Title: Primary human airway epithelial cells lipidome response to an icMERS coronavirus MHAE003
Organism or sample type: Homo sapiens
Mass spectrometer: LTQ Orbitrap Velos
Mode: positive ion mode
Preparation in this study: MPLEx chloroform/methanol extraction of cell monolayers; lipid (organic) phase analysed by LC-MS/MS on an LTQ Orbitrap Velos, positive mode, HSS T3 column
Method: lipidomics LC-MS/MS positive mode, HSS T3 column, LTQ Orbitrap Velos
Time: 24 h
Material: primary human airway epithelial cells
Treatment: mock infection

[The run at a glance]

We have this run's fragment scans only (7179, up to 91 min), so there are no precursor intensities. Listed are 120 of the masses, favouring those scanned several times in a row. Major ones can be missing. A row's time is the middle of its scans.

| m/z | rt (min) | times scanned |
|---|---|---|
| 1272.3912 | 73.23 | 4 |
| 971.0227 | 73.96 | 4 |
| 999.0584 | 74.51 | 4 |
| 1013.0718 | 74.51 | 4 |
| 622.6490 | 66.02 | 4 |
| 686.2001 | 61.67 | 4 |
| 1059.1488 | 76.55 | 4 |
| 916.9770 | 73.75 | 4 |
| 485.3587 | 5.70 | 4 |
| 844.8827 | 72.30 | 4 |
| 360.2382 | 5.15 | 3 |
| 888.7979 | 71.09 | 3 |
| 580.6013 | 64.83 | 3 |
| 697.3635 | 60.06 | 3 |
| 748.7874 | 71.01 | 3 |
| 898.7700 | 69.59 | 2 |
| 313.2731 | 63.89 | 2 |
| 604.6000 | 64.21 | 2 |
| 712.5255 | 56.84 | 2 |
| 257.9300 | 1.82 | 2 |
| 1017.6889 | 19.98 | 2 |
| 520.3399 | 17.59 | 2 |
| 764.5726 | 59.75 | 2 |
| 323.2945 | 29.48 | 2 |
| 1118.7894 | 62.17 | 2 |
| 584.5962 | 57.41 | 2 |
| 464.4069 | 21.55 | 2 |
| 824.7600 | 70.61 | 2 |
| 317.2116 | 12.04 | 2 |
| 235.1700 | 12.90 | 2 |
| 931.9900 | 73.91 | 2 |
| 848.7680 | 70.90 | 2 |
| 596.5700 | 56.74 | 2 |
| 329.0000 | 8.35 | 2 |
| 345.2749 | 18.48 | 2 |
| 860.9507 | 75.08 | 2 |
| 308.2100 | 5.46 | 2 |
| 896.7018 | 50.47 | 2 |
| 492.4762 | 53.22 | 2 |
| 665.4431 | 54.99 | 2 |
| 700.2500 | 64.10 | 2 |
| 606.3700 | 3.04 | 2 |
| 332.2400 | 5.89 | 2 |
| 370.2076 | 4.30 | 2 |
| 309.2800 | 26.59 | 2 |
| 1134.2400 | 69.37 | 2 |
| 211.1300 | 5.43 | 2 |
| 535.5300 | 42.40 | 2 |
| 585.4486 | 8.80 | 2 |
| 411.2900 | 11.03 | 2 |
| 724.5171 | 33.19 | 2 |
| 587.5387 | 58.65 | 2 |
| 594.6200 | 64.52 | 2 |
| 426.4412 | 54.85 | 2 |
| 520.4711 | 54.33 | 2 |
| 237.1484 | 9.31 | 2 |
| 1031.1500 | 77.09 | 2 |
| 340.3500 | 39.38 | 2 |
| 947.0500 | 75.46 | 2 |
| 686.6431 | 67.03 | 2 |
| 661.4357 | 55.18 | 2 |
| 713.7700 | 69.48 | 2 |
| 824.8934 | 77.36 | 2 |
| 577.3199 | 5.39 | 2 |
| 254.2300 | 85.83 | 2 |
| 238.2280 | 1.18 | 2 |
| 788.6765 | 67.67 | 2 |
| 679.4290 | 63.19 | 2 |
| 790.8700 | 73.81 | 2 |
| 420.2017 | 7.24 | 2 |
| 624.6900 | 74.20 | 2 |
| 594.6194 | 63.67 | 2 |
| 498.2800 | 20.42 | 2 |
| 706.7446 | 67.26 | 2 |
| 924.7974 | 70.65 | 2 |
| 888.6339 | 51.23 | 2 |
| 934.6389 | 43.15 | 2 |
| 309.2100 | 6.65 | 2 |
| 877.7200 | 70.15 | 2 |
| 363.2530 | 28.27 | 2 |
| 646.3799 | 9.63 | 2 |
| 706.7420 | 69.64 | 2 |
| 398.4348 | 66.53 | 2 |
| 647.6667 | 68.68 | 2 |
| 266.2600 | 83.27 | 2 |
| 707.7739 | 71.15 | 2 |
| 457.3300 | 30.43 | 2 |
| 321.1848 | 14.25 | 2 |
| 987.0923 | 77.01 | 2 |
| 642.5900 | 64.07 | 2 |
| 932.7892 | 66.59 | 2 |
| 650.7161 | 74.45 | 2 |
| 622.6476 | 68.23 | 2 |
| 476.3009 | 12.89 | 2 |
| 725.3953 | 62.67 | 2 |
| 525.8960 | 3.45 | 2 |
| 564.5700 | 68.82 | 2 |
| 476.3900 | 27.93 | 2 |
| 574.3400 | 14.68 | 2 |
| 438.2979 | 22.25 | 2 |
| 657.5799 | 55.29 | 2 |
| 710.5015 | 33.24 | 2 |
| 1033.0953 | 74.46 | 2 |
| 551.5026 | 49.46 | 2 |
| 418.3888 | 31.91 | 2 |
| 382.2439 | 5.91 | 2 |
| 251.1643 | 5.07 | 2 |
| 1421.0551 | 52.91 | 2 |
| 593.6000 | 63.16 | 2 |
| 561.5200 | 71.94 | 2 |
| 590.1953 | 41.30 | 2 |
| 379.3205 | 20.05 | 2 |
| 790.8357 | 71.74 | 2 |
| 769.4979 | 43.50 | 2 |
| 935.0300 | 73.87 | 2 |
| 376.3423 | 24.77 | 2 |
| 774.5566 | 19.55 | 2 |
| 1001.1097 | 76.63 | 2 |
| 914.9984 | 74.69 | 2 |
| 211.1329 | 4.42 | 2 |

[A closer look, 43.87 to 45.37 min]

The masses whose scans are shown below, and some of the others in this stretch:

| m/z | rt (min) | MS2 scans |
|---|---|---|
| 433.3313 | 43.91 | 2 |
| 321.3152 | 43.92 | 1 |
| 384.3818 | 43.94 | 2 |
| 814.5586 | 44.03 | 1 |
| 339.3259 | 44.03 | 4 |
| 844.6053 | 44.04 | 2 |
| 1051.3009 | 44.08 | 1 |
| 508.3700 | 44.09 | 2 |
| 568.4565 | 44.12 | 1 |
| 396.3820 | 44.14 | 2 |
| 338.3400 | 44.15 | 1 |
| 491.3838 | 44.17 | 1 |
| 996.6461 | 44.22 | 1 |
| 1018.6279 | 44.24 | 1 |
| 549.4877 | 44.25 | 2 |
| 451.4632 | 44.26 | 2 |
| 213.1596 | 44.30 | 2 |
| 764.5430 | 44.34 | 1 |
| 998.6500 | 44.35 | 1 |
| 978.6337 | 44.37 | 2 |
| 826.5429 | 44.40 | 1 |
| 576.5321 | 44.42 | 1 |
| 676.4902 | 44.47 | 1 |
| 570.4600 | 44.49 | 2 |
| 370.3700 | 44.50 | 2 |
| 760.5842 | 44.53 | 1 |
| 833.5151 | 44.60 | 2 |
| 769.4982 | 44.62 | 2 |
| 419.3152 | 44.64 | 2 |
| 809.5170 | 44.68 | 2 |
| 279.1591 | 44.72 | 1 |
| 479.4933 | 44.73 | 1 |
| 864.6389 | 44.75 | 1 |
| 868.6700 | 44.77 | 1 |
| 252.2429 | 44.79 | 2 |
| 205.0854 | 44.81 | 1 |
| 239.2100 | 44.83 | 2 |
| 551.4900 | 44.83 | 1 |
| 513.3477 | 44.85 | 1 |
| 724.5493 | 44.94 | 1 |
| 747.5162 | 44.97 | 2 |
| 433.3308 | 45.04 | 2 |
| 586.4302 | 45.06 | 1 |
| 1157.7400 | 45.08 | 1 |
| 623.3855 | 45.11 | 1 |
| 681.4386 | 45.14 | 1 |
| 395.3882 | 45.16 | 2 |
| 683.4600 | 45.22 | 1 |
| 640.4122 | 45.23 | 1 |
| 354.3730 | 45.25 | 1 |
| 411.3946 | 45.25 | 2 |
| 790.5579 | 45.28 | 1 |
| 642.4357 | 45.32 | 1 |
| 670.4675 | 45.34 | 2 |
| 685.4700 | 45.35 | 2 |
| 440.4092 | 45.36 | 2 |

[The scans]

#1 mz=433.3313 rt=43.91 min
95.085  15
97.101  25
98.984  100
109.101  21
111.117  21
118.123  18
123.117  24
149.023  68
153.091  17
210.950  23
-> Tentative composition C27H45O4+.
Peaks: 95.085 C7H11+ | 97.101 C7H13+ | 109.101 C8H13+ | 111.117 C8H15+ | 123.117 C9H15+ | 149.023 C8H5O3+ | 153.091 C9H13O2+

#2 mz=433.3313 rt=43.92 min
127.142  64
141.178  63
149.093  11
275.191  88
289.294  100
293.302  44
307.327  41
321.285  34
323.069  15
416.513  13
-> Tentative composition C27H45O4+. This scan alone may not settle the call. Much of the strong signal is not assigned to this ion.

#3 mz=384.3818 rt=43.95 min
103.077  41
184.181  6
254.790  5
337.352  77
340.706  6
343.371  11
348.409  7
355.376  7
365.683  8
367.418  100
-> Tentative composition C24H50NO2+. Much of the strong signal is not assigned to this ion.

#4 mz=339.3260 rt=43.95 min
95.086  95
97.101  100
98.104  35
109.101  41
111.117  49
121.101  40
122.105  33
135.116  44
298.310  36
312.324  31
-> Tentative composition C22H43O2+. This scan alone may not settle the call.

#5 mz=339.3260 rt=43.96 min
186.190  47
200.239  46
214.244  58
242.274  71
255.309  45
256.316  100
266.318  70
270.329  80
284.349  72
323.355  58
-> Tentative composition C22H43O2+. This scan alone may not settle the call. Much of the strong signal is not assigned to this ion.

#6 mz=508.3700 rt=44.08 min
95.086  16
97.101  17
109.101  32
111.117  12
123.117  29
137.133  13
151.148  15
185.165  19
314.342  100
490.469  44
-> Fragments with one fitting formula: 151.148 C11H19+, 137.133 C10H17+, 123.117 C9H15+, 111.117 C8H15+, 109.101 C8H13+, 97.101 C7H13+, 95.086 C7H11+.

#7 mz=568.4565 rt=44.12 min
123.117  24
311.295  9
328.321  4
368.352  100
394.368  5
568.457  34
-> Ion C33H62NO6+, likely [M+H]+ of C33H61NO6; structure open.
Structure candidates for C33H61NO6 [M+H]+, most likely first: CCCCCCCCCCCCCCCCCC(=O)OCCN1C(C)(C)CC(OC(=O)CCC(=O)O)CC1(C)C (in silico), p=21% | something else, p=79%
Peaks: 123.117 C9H15+ | 311.295 C20H39O2+ | 328.321 C20H42NO2+ | 368.352 C23H46NO2+ | 394.368 C25H48NO2+ loss of C8H14O4 | 568.457 C33H62NO6+ (precursor)

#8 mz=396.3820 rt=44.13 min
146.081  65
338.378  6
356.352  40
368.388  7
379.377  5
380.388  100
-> Tentative composition C25H50NO2+. This scan alone may not settle the call.

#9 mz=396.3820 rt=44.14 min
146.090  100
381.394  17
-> Tentative composition C25H50NO2+. This scan alone may not settle the call. Much of the strong signal is not assigned to this ion.

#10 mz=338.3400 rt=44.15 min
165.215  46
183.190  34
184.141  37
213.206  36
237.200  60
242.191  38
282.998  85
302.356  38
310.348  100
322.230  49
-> Tentative composition C22H44NO+. Much of the strong signal is not assigned to this ion.

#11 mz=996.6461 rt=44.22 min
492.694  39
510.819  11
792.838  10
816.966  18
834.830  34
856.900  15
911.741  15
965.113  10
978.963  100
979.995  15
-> Tentative composition C50H94NO18+. This ion alone may not settle the call. Much of the strong signal is not assigned to this ion.

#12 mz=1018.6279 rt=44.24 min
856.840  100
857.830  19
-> Tentative composition C50H93NNaO18+. This scan alone may not settle the call.

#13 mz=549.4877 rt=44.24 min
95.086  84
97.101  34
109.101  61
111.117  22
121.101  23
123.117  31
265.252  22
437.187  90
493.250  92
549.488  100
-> Tentative composition C35H65O4+.
Peaks: 95.086 C7H11+ | 97.101 C7H13+ | 109.101 C8H13+ | 111.117 C8H15+ | 121.101 C9H13+ | 123.117 C9H15+ | 265.252 C18H33O+ | 549.488 C35H65O4+ (precursor)

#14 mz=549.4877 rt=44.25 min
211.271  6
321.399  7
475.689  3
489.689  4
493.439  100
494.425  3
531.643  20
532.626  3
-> Tentative composition C35H65O4+. This scan alone may not settle the call.

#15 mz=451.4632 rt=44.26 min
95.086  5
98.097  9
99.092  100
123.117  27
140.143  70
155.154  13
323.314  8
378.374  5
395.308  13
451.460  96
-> Tentative composition C29H59N2O+.
Structure candidates for C29H58N2O [M+H]+, most likely first: CCCCCCCCCCCCCCCCCCCC(=O)NC1CC(C)(C)NC(C)(C)C1 (in silico), p=16% | something else, p=84%
Peaks: 95.086 C7H11+ | 98.097 C6H12N+ | 99.092 C5H11N2+ | 123.117 C9H15+ | 140.143 C9H18N+ | 155.154 C9H19N2+ | 378.374 C25H48NO+ loss of C4H11N | 451.460 C29H59N2O+ (precursor)

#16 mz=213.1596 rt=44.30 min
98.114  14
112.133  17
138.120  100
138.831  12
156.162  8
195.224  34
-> Tentative composition C11H21N2O2+. Much of the strong signal is not assigned to this ion.

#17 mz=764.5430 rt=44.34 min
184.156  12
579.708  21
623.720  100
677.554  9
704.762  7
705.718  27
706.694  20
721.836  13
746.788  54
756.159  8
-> Tentative composition C40H79NO10P+. Much of the strong signal is not assigned to this ion.

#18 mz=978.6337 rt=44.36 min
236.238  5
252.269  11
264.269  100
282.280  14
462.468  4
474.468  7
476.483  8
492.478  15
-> Ion C50H92NO17+, likely [M+H-H2O]+ of C50H93NO18; structure open. Likely class: Sphingolipids.
Structure candidates for C50H93NO18 [M+H-H2O]+, most likely first: CCCCCCCCCCCCCC=CC(O)C(COC1OC(CO)C(OC2OC(CO)C(OC3OC(CO)C(O)C(O)C3O)C(O)C2O)C(O)C1O)NC(=O)CCCCCCCCCCCCC, p=24% | iGb3Cer d18:1/14:0, CCCCCCCCCCCCCC=CC(O)C(COC1OC(CO)C(OC2OC(CO)C(O)C(OC3OC(CO)C(O)C(O)C3O)C2O)C(O)C1O)NC(=O)CCCCCCCCCCCCC, p=14% | something else, p=62%
Peaks: 236.238 C16H30N+ | 252.269 C17H34N+ | 264.269 C18H34N+ | 282.280 C18H36NO+ | 474.468 C32H60NO+ | 476.483 C32H62NO+ | 492.478 C32H62NO2+

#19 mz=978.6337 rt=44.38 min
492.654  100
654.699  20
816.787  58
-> The ion is C50H92NO17+. This scan alone may not settle the call. Much of the strong signal is not assigned to this ion.

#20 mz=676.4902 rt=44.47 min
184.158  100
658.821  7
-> The ion is C36H71NO8P+. This scan alone may not settle the call. Much of the strong signal is not assigned to this ion.

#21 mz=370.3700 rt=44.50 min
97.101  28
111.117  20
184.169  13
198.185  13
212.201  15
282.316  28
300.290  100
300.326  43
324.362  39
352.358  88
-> Tentative composition C23H48NO2+. This ion alone may not settle the call.
Peaks: 97.101 C7H13+ | 111.117 C8H15+ | 184.169 C11H22NO+ loss of C12H26O | 198.185 C12H24NO+ loss of C11H24O | 212.201 C13H26NO+ loss of C10H22O | 282.316 C19H40N+ loss of C4H8O2 | 300.290 C18H38NO2+ loss of C5H10 | 300.326 C19H42NO+ loss of C4H6O | 324.362 C22H46N+ loss of CH2O2 | 352.358 C23H46NO+ loss of H2O

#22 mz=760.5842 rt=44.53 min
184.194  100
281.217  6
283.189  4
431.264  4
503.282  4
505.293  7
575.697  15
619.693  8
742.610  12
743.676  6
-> Tentative composition C42H83NO8P+. This scan alone may not settle the call. Much of the strong signal is not assigned to this ion.

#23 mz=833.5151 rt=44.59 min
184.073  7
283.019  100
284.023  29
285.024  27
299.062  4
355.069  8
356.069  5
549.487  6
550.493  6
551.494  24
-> Tentative composition C41H79NaO13P+. Likely class: Glycerophospholipids.
Peaks: 283.019 C6H13NaO9P+

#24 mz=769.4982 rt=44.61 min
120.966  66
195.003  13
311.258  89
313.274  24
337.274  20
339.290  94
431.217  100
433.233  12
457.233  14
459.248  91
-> Tentative composition C40H75NaO10P+. Likely class: Glycerophospholipids.
Peaks: 195.003 C3H9NaO6P+ | 311.258 C19H35O3+ | 313.274 C19H37O3+ | 337.274 C21H37O3+ | 339.290 C21H39O3+

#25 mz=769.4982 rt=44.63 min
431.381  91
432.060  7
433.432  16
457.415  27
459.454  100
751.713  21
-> Tentative composition C40H75NaO10P+. This ion alone may not settle the call.

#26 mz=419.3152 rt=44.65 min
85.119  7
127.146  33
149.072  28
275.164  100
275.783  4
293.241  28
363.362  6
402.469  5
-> Tentative composition C26H43O4+. Likely class: Benzene and substituted derivatives.
Peaks: 275.164 C17H23O3+ loss of C9H20O

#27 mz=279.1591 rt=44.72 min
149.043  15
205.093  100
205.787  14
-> Tentative composition C16H23O4+. Much of the strong signal is not assigned to this ion.

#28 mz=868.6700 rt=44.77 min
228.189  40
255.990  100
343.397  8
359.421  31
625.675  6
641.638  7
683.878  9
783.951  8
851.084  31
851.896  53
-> Tentative composition C46H94NO13+. This scan alone may not settle the call.

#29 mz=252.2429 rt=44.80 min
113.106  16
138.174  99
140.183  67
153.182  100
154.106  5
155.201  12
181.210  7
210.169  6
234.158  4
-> The ion is C15H30N3+. This scan alone may not settle the call. Much of the strong signal is not assigned to this ion.

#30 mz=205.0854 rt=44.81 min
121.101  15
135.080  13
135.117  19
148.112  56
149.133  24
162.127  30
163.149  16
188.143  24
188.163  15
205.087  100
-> Tentative composition C12H13O3+. This scan alone may not settle the call.

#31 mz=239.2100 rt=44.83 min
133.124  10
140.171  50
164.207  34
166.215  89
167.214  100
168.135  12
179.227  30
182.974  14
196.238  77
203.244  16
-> The ion is C14H27N2O+. This scan alone may not settle the call. Much of the strong signal is not assigned to this ion.

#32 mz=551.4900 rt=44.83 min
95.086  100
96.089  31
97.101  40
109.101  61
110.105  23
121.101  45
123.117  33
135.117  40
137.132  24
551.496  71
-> Fragments with one fitting formula: 137.132 C10H17+, 135.117 C10H15+, 123.117 C9H15+, 121.101 C9H13+, 109.101 C8H13+, 97.101 C7H13+, 95.086 C7H11+.

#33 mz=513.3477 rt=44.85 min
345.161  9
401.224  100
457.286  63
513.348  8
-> Tentative composition C32H50O3P+.
Structure candidates for C32H49O3P [M+H]+, most likely first: CC(C)COp1oc2c(C(C)(C)C)cc(C(C)(C)C)cc2c2cc(C(C)(C)C)cc(C(C)(C)C)c2o1, p=12% | CCCCOp1oc2c(C(C)(C)C)cc(C(C)(C)C)cc2c2cc(C(C)(C)C)cc(C(C)(C)C)c2o1 (in silico), p=8% | CC(C)COp1oc2c(CC(C)C)cc(CC(C)C)cc2c2cc(CC(C)C)cc(CC(C)C)c2o1, p=4% | something else, p=76%
Peaks: 345.161 C20H26O3P+ loss of C12H24 | 401.224 C24H34O3P+ loss of C8H16 | 457.286 C28H42O3P+ loss of C4H8 | 513.348 C32H50O3P+ (precursor)

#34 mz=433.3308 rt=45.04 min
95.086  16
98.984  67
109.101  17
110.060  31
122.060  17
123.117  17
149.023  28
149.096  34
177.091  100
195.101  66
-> Tentative composition C27H45O4+. This scan alone may not settle the call.
Peaks: 95.086 C7H11+ | 109.101 C8H13+ | 123.117 C9H15+ | 149.023 C8H5O3+ | 149.096 C10H13O+ | 177.091 C11H13O2+ | 195.101 C11H15O3+

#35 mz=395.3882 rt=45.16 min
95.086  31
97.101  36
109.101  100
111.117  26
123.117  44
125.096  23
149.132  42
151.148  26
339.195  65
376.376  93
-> Ion C26H51O2+, likely [M+H]+ of C26H50O2; structure open.
Peaks: 95.086 C7H11+ | 97.101 C7H13+ | 109.101 C8H13+ | 111.117 C8H15+ | 123.117 C9H15+ | 125.096 C8H13O+ | 149.132 C11H17+ | 151.148 C11H19+

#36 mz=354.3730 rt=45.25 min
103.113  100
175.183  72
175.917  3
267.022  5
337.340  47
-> Tentative composition C23H48NO+. This scan alone may not settle the call. Much of the strong signal is not assigned to this ion.

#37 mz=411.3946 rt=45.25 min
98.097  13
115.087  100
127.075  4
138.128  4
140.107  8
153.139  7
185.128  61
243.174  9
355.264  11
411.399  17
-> Tentative composition C25H51N2O2+. This ion alone may not settle the call.
Peaks: 98.097 C6H12N+ | 115.087 C5H11N2O+ | 127.075 C7H11O2+ | 140.107 C8H14NO+ | 153.139 C9H17N2+ | 185.128 C9H17N2O2+ | 411.399 C25H51N2O2+ (precursor)

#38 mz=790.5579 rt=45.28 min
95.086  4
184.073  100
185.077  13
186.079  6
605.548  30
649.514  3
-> Level 3: PS 36:1 | C42H80NO10P | [M+H]+.
Peaks: 95.086 C7H11+ | 605.548 C39H73O4+ loss of C3H8NO6P

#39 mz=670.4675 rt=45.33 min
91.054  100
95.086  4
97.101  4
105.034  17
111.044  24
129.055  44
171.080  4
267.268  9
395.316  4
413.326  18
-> Formula candidates: C40H64NO7+, score 0.48; C37H68NO7S+, score 0.11. Fragments with one fitting formula: 91.054 C7H7+. Possible markers: 91.054 (benzyl or tropylium).

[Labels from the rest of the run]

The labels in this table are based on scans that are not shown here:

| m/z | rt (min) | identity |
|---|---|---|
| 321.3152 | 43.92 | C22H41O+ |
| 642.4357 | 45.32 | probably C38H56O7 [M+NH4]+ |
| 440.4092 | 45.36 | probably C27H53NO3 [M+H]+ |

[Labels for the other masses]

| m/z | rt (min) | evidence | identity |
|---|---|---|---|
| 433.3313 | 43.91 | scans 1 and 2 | tentatively C27H45O4+ |
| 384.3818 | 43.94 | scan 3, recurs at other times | tentatively C24H50NO2+ (the spectrum may be mixed) (perhaps background, or a peak's tail) |
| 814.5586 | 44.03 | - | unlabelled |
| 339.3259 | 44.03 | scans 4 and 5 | tentatively C22H43O2+ |
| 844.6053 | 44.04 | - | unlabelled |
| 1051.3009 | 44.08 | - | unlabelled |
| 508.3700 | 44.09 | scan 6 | unlabelled |
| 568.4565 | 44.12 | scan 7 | probably C33H61NO6 [M+H]+ |
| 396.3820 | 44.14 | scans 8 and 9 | tentatively C25H50NO2+ |
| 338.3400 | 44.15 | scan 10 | tentatively C22H44NO+ (the spectrum may be mixed) |
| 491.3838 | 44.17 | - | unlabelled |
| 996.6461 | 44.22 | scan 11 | tentatively C50H94NO18+ (the spectrum may be mixed) |
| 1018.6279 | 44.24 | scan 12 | tentatively C50H93NNaO18+ |
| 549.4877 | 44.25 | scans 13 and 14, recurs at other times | tentatively C35H65O4+ (perhaps background, or a peak's tail) |
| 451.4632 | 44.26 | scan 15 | tentatively C29H59N2O+ |
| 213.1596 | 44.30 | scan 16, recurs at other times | tentatively C11H21N2O2+ (the spectrum may be mixed) (perhaps background, or a peak's tail) |
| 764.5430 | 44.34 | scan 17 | tentatively C40H79NO10P+ (the spectrum may be mixed) |
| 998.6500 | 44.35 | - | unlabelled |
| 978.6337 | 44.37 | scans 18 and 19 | probably C50H93NO18 [M+H-H2O]+ |
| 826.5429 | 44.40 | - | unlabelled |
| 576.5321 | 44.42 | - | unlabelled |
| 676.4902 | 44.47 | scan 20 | probably C36H71NO8P+ (the spectrum may be mixed) |
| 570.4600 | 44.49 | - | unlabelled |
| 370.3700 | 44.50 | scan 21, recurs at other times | tentatively C23H48NO2+ (perhaps background, or a peak's tail) |
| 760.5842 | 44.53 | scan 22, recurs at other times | tentatively C42H83NO8P+ (the spectrum may be mixed) (perhaps background, or a peak's tail) |
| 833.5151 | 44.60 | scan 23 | tentatively C41H79NaO13P+ |
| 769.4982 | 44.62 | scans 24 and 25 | tentatively C40H75NaO10P+ |
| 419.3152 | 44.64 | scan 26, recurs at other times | tentatively C26H43O4+ (perhaps background, or a peak's tail) |
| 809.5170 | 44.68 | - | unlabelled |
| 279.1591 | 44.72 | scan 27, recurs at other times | tentatively C16H23O4+ (the spectrum may be mixed) (perhaps background, or a peak's tail) |
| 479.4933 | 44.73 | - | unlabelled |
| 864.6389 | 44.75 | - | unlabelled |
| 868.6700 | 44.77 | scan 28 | tentatively C46H94NO13+ |
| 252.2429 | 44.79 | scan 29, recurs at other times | probably C15H30N3+ (the spectrum may be mixed) (perhaps background, or a peak's tail) |
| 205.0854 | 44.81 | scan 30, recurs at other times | tentatively C12H13O3+ (perhaps background, or a peak's tail) |
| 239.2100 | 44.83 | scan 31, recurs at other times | probably C14H27N2O+ (the spectrum may be mixed) (perhaps background, or a peak's tail) |
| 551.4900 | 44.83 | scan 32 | unlabelled |
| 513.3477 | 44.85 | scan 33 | tentatively C32H50O3P+ |
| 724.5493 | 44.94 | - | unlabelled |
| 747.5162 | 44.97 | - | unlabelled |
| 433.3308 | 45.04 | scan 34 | tentatively C27H45O4+ |
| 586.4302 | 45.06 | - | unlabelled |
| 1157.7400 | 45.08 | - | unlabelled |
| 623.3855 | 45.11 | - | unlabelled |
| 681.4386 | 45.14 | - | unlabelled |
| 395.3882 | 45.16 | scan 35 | probably C26H50O2 [M+H]+ |
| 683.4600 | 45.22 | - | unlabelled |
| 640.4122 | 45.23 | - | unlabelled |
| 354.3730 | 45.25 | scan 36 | tentatively C23H48NO+ (the spectrum may be mixed) |
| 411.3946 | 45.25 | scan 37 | tentatively C25H51N2O2+ |
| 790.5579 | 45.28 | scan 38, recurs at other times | PS 36:1, C42H80NO10P [M+H]+ (perhaps background, or a peak's tail) |
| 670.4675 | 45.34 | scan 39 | unlabelled |
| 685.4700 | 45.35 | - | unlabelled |